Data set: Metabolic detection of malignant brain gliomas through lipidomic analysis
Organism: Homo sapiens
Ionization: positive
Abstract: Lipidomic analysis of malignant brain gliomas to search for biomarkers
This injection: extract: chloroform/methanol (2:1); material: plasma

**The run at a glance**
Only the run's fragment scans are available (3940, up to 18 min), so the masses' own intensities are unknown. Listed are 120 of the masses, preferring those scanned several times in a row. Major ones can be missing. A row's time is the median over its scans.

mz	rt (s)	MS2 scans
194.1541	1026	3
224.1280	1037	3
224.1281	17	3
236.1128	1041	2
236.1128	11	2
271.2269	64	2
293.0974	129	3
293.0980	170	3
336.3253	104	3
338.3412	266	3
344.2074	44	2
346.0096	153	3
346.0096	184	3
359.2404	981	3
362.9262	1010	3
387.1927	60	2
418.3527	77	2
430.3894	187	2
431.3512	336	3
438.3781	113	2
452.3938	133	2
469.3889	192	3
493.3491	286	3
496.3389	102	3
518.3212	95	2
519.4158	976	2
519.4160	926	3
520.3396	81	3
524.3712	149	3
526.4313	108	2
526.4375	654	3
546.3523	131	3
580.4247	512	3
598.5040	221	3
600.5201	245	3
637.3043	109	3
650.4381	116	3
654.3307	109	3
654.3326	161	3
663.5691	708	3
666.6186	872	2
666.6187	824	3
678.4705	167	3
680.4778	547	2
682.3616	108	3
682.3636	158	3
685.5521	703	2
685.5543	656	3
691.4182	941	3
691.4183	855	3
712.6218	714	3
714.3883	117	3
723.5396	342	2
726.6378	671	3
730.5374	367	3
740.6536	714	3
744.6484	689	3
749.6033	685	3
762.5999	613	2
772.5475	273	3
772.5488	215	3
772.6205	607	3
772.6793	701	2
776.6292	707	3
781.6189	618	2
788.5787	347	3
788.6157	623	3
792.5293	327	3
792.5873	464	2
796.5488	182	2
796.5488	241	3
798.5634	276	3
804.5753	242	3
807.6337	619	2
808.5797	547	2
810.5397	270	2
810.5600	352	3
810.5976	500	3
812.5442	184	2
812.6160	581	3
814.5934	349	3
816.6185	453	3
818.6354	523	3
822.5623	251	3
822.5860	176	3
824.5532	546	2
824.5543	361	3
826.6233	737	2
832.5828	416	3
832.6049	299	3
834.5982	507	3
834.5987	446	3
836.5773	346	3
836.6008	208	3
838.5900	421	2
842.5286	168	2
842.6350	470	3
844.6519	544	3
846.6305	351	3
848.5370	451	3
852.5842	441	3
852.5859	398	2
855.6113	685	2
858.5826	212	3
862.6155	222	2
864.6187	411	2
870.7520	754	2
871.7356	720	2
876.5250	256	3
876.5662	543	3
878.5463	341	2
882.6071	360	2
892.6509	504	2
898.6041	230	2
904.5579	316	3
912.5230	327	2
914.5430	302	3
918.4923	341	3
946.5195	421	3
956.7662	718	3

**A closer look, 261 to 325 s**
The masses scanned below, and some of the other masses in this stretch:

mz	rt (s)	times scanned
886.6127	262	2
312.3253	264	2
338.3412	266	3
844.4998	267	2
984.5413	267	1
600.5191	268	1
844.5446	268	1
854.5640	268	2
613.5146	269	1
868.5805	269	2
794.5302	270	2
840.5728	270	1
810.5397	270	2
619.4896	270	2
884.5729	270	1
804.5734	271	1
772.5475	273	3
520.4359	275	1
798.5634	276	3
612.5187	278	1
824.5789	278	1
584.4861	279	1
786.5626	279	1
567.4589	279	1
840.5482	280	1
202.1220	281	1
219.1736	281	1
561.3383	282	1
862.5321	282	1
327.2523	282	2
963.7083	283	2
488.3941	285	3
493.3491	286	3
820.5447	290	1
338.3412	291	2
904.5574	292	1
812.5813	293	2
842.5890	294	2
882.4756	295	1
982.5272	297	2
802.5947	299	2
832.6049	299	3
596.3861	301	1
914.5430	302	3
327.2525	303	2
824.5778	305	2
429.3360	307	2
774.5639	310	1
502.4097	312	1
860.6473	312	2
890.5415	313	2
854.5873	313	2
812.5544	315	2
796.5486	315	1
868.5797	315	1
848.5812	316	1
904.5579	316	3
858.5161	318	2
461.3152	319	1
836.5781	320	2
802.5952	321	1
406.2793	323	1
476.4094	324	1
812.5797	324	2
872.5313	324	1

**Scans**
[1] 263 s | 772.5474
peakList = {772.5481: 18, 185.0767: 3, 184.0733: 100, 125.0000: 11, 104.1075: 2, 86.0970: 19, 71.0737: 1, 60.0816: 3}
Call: Likely the lipid PC 34:3;O (C42H78NO9P, [M+H]+). (p = 0.87).
Peak formulas, by exact mass:
- 86.0970 = C5H12N+
- 125.0000 = C2H6O4P+
- 772.5481 = C42H79NO9P+ precursor

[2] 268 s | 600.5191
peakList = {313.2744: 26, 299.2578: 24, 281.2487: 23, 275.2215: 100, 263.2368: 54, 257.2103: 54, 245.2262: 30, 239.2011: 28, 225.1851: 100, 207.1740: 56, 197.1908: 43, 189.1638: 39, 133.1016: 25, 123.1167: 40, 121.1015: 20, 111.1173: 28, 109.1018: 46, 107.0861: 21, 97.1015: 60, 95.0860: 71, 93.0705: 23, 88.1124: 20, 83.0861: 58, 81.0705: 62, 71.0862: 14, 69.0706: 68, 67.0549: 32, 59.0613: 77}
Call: Small ions: 133.1016 C10H13+, 123.1167 C9H15+, 121.1015 C9H13+, 111.1173 C8H15+, 109.1018 C8H13+, 107.0861 C8H11+, 97.1015 C7H13+, 95.0860 C7H11+, 93.0705 C7H9+, 88.1124 C5H14N+, 83.0861 C6H11+, 81.0705 C6H9+, 71.0862 C5H11+, 69.0706 C5H9+, 67.0549 C5H7+, 59.0613 C2H7N2+.

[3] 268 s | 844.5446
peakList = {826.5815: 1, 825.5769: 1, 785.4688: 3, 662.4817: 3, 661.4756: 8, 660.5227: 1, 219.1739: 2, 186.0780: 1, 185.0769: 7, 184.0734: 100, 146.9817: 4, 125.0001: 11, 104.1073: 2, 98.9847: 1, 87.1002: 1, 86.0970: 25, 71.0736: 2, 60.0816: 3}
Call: Best ion formula, uncertain: C46H80NNaO9P+. (p = 0.64).
Peak formulas, by exact mass:
- 86.0970 = C5H12N+
- 146.9817 = C2H5NaO4P+

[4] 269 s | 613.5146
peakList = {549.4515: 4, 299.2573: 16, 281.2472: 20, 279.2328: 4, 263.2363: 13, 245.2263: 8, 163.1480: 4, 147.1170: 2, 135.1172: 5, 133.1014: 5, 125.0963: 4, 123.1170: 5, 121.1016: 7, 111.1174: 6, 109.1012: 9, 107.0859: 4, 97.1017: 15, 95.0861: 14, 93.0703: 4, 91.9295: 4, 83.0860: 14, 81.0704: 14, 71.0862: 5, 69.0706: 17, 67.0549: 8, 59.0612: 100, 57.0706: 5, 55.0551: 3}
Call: Small ions: 121.1016 C9H13+, 111.1174 C8H15+, 109.1012 C8H13+, 97.1017 C7H13+, 95.0861 C7H11+, 83.0860 C6H11+, 81.0704 C6H9+, 69.0706 C5H9+, 67.0549 C5H7+, 59.0612 C2H7N2+. Candidate ion formulas, none certain: C35H69N2O6+, score 0.30.

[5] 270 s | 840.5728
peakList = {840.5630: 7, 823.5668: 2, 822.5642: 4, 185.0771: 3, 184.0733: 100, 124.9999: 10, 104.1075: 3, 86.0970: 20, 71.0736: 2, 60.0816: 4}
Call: Best ion formula, uncertain: C44H84NNaO10P+. Another ion of the same compound would help confirm this. (p = 0.68).
Peak formulas, by exact mass:
- 60.0816 = C3H10N+
- 86.0970 = C5H12N+
- 822.5642 = C44H82NNaO9P+

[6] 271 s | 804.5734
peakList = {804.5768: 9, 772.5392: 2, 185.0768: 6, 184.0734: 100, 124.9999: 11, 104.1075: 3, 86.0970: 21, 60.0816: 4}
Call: Best ion formula, uncertain: C43H83NO10P+. (p = 0.63).
Peak formulas, by exact mass:
- 60.0816 = C3H10N+
- 86.0970 = C5H12N+
- 124.9999 = C2H6O4P+
- 804.5768 = C43H83NO10P+ precursor

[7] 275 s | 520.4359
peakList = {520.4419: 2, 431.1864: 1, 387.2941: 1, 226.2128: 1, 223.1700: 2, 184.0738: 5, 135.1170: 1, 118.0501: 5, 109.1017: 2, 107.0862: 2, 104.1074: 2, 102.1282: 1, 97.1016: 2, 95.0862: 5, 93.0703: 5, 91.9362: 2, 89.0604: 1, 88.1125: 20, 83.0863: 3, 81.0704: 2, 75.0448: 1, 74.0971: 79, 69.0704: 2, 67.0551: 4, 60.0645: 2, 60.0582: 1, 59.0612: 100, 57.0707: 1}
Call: Small ions: 88.1125 C5H14N+, 74.0971 C4H12N+, 59.0612 C2H7N2+.

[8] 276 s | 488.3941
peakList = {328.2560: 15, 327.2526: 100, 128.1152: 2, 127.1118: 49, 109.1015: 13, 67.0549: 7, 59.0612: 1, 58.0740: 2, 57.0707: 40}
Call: Best ion formula, uncertain: C27H54NO6+.
Peak formulas, by exact mass:
- 57.0707 = C4H9+
- 67.0549 = C5H7+
- 109.1015 = C8H13+
- 127.1118 = C8H15O+
- 327.2526 = C19H35O4+

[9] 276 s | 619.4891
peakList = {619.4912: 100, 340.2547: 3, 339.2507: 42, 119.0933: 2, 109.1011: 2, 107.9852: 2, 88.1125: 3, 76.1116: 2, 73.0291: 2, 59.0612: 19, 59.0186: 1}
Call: Small ions: 88.1125 C5H14N+, 59.0612 C2H7N2+.

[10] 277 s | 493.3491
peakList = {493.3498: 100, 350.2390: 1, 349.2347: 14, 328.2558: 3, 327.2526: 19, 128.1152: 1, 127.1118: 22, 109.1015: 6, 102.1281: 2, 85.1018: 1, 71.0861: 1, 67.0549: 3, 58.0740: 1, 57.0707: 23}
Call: Best ion formula, uncertain: C27H50NaO6+.
Peak formulas, by exact mass:
- 57.0707 = C4H9+
- 67.0549 = C5H7+
- 71.0861 = C5H11+
- 85.1018 = C6H13+
- 109.1015 = C8H13+
- 127.1118 = C8H15O+
- 349.2347 = C19H34NaO4+
- 493.3498 = C27H50NaO6+ precursor

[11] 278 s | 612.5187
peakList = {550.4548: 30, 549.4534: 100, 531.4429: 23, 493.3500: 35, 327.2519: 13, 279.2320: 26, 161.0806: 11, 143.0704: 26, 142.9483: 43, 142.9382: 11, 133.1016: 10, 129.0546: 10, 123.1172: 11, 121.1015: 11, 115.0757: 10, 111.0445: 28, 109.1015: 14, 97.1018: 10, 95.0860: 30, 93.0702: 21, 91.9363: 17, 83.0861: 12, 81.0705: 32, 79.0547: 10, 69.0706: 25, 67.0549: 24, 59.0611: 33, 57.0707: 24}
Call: Best ion formula, uncertain: C36H70NO6+. (p = 0.53).
Peak formulas, by exact mass:
- 57.0707 = C4H9+
- 67.0549 = C5H7+
- 69.0706 = C5H9+
- 79.0547 = C6H7+
- 81.0705 = C6H9+
- 83.0861 = C6H11+
- 93.0702 = C7H9+
- 95.0860 = C7H11+
- 97.1018 = C7H13+
- 109.1015 = C8H13+
- 111.0445 = C6H7O2+
- 115.0757 = C6H11O2+
- 121.1015 = C9H13+
- 123.1172 = C9H15+
- 129.0546 = C6H9O3+
- 133.1016 = C10H13+
- 143.0704 = C7H11O3+
- 161.0806 = C7H13O4+
- 279.2320 = C18H31O2+
- 327.2519 = C19H35O4+
- 531.4429 = C34H59O4+
- 549.4534 = C34H61O5+

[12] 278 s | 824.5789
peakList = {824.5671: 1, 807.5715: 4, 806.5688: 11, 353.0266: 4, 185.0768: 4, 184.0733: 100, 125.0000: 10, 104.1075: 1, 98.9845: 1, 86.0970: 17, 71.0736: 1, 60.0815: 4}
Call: Lipid PC 38:5;O (C46H82NO9P, [M+H]+); chains and positions are not fixed. (p = 0.94).
Peak formulas, by exact mass:
- 86.0970 = C5H12N+
- 125.0000 = C2H6O4P+
- 806.5688 = C46H81NO8P+

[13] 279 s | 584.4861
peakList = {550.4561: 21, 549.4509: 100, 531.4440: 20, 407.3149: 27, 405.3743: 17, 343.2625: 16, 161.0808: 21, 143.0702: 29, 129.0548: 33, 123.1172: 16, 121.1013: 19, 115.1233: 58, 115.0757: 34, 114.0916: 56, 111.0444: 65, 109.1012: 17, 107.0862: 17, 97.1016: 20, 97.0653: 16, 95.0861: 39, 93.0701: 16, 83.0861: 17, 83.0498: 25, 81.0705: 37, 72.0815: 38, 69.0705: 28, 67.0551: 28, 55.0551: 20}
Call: Ion formula C34H66NO6+; adduct and structure open. A better scan would help confirm this. (p = 0.92).
Peak formulas, by exact mass:
- 55.0551 = C4H7+
- 67.0551 = C5H7+
- 69.0705 = C5H9+
- 81.0705 = C6H9+
- 83.0498 = C5H7O+
- 83.0861 = C6H11+
- 93.0701 = C7H9+
- 95.0861 = C7H11+
- 97.0653 = C6H9O+
- 97.1016 = C7H13+
- 107.0862 = C8H11+
- 109.1012 = C8H13+
- 111.0444 = C6H7O2+
- 115.0757 = C6H11O2+
- 121.1013 = C9H13+
- 123.1172 = C9H15+
- 129.0548 = C6H9O3+
- 143.0702 = C7H11O3+
- 161.0808 = C7H13O4+
- 405.3743 = C27H49O2+
- 531.4440 = C34H59O4+
- 549.4509 = C34H61O5+

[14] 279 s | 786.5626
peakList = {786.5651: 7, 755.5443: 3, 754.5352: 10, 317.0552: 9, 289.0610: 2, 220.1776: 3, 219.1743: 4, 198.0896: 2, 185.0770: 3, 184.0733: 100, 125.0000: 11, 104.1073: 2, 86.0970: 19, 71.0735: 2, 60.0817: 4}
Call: Best ion formula, uncertain: C43H81NO9P+.
Peak formulas, by exact mass:
- 86.0970 = C5H12N+
- 125.0000 = C2H6O4P+
- 219.1743 = C15H23O+
- 786.5651 = C43H81NO9P+ precursor

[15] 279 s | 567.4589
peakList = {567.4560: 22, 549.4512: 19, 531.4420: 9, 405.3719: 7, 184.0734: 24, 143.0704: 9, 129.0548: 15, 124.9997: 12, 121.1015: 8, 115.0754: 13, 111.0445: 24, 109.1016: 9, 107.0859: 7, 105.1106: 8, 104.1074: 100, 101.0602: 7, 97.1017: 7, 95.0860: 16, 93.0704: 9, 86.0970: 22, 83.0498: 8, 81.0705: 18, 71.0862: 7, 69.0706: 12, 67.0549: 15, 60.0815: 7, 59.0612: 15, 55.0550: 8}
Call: Precursor loses H2O to 549.4512. Small ions: 121.1015 C9H13+, 109.1016 C8H13+, 107.0859 C8H11+, 104.1074 C5H14NO+, 97.1017 C7H13+, 95.0860 C7H11+, 93.0704 C7H9+, 86.0970 C5H12N+, 83.0498 C5H7O+, 81.0705 C6H9+, 71.0862 C5H11+, 69.0706 C5H9+, 67.0549 C5H7+, 60.0815 C3H10N+, 59.0612 C2H7N2+, 55.0550 C4H7+.

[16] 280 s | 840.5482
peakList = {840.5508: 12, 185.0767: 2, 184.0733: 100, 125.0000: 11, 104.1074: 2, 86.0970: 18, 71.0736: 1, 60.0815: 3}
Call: Best ion formula, uncertain: C44H84KNO9P+. Another ion of the same compound would help confirm this. (p = 0.64).
Peak formulas, by exact mass:
- 86.0970 = C5H12N+
- 840.5508 = C44H84KNO9P+ precursor

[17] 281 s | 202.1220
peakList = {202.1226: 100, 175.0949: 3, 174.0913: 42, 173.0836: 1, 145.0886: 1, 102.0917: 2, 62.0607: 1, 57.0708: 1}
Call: Tentatively 6-ethoxy-2,4-dimethylquinoline, CCOc1ccc2nc(C)cc(C)c2c1 (C13H15NO, [M+H]+). (p = 0.66).
Peak formulas, by exact mass:
- 174.0913 = C11H12NO+
- 202.1226 = C13H16NO+ precursor
Possible structures for C13H15NO [M+H]+ (probability):
- 6-ethoxy-2,4-dimethylquinoline, CCOc1ccc2nc(C)cc(C)c2c1 0.66
- none of these 0.34

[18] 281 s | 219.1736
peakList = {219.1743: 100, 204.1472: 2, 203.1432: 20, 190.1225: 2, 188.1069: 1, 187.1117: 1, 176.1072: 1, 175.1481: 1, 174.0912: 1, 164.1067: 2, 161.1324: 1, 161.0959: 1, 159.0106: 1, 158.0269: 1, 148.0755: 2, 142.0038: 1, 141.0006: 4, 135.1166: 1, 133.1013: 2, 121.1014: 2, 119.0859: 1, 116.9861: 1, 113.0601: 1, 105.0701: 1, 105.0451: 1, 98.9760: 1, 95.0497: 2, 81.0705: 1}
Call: C15H23O+; most likely C15H22O as [M+H]+. No structure assigned. A better scan would help confirm this. (p = 0.72).
Peak formulas, by exact mass:
- 95.0497 = C6H7O+
- 119.0859 = C9H11+
- 121.1014 = C9H13+
- 133.1013 = C10H13+
- 161.1324 = C12H17+
- 175.1481 = C13H19+
- 203.1432 = C14H19O+
- 219.1743 = C15H23O+ precursor

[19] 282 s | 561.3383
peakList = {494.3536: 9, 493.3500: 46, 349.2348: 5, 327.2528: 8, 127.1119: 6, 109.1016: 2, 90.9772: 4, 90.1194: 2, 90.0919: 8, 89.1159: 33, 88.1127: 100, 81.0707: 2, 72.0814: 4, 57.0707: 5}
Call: Small ions: 90.0919 C4H12NO+, 88.1127 C5H14N+, 57.0707 C4H9+.

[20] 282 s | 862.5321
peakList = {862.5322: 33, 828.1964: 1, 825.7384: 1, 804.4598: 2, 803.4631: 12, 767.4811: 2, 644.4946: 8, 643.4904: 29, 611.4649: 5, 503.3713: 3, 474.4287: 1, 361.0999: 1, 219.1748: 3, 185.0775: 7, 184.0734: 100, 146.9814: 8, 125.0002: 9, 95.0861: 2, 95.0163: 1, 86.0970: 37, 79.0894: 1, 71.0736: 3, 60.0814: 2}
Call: Comes out with scan 12, and the two masses fit one molecule, C46H82NO9P, as [M+H]+ there and [M+K]+ here. Likely the lipid PC 38:5;O (C46H82NO9P, [M+K]+). Another ion of the same compound would help confirm this. (p = 0.78).
Peak formulas, by exact mass:
- 86.0970 = C5H12N+
- 803.4631 = C43H73KO9P+
- 862.5322 = C46H82KNO9P+ precursor

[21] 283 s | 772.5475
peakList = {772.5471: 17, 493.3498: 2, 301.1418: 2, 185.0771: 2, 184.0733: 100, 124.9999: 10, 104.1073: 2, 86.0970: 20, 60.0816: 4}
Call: Likely the lipid PC 34:3;O (C42H78NO9P, [M+H]+). (p = 0.87).
Peak formulas, by exact mass:
- 86.0970 = C5H12N+
- 124.9999 = C2H6O4P+
- 772.5471 = C42H79NO9P+ precursor

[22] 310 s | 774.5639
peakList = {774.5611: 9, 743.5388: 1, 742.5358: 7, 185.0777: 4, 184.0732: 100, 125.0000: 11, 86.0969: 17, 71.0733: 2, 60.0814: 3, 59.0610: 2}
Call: C42H81NO9P+; most likely C42H80NO9P as [M+H]+. No structure assigned. (p = 0.87).
Peak formulas, by exact mass:
- 86.0969 = C5H12N+
- 125.0000 = C2H6O4P+
- 742.5358 = C41H77NO8P+
- 774.5611 = C42H81NO9P+ precursor

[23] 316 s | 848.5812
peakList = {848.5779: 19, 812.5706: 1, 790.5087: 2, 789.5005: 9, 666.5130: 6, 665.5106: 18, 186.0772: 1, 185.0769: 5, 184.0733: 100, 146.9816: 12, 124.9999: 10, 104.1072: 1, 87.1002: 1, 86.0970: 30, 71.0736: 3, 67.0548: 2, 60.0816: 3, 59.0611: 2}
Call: C48H83NO9P+; most likely C48H82NO9P as [M+H]+. No structure assigned. A better scan would help confirm this. (p = 0.86).
Peak formulas, by exact mass:
- 86.0970 = C5H12N+
- 124.9999 = C2H6O4P+
- 848.5779 = C48H83NO9P+ precursor

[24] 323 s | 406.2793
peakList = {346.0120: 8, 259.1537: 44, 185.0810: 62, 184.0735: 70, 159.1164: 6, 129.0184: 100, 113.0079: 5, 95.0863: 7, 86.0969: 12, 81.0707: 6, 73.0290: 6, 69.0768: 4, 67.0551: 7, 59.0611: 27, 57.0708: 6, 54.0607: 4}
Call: Small ions: 95.0863 C7H11+, 86.0969 C5H12N+, 81.0707 C6H9+, 73.0290 C3H5O2+, 67.0551 C5H7+, 59.0611 C2H7N2+, 57.0708 C4H9+.

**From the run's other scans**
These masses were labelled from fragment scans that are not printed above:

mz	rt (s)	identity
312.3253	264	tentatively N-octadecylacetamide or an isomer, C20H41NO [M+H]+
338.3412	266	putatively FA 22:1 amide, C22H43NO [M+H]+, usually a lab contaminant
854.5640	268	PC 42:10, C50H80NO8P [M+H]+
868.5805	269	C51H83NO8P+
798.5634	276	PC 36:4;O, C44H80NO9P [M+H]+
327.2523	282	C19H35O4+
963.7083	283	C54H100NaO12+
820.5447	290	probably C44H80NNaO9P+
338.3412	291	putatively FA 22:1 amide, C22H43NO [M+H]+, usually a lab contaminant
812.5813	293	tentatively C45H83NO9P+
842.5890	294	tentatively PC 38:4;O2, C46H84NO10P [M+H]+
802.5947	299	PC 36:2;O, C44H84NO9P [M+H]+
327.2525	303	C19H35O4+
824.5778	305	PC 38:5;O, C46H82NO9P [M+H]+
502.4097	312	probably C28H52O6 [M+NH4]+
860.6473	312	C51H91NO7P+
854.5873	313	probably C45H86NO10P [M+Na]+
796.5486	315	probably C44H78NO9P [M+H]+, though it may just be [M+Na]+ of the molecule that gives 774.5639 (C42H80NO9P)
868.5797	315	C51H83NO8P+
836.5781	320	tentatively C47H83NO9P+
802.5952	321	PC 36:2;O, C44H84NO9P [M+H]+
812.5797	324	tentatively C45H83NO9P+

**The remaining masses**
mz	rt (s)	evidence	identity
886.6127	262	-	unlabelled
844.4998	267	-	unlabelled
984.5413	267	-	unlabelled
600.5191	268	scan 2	unlabelled
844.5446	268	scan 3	tentatively C46H80NNaO9P+
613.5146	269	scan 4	unlabelled
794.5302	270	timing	probably [M+Na]+ of the molecule that gives 772.5475 (likely PC 34:3;O)
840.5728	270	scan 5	tentatively C44H84NNaO10P+
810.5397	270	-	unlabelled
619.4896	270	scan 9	unlabelled
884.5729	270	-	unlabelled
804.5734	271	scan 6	tentatively C43H83NO10P+
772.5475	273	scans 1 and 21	likely PC 34:3;O, C42H78NO9P [M+H]+
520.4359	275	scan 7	unlabelled
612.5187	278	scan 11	tentatively C36H70NO6+
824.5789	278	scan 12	PC 38:5;O, C46H82NO9P [M+H]+
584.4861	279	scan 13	probably C34H66NO6+
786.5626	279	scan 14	tentatively C43H81NO9P+
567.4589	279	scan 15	unlabelled
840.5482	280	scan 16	tentatively C44H84KNO9P+
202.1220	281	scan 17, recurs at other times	tentatively 6-ethoxy-2,4-dimethylquinoline, C13H15NO [M+H]+ (perhaps background, or a peak's tail)
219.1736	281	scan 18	probably C15H22O [M+H]+
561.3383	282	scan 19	unlabelled
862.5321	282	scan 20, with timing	probably [M+K]+ of the molecule that gives 824.5789 (PC 38:5;O)
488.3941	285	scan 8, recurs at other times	tentatively C27H54NO6+ (perhaps background, or a peak's tail)
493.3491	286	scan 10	tentatively C27H50NaO6+
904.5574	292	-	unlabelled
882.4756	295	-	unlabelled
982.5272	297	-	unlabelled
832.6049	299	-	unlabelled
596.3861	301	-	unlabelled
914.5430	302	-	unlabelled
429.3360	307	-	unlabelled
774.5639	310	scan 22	probably C42H80NO9P [M+H]+
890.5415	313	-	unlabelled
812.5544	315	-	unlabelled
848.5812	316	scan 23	probably C48H82NO9P [M+H]+
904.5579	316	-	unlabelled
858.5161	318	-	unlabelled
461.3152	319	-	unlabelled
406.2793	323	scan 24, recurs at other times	unlabelled (perhaps background, or a peak's tail)
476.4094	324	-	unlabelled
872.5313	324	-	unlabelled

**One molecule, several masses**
- At 273 s, 2 masses probably come from one molecule, likely PC 34:3;O (C42H78NO9P): 772.5475 [M+H]+ and 794.5302 [M+Na]+.
- At 278 s, 2 masses probably come from one molecule, PC 38:5;O (C46H82NO9P): 824.5789 [M+H]+ and 862.5321 [M+K]+.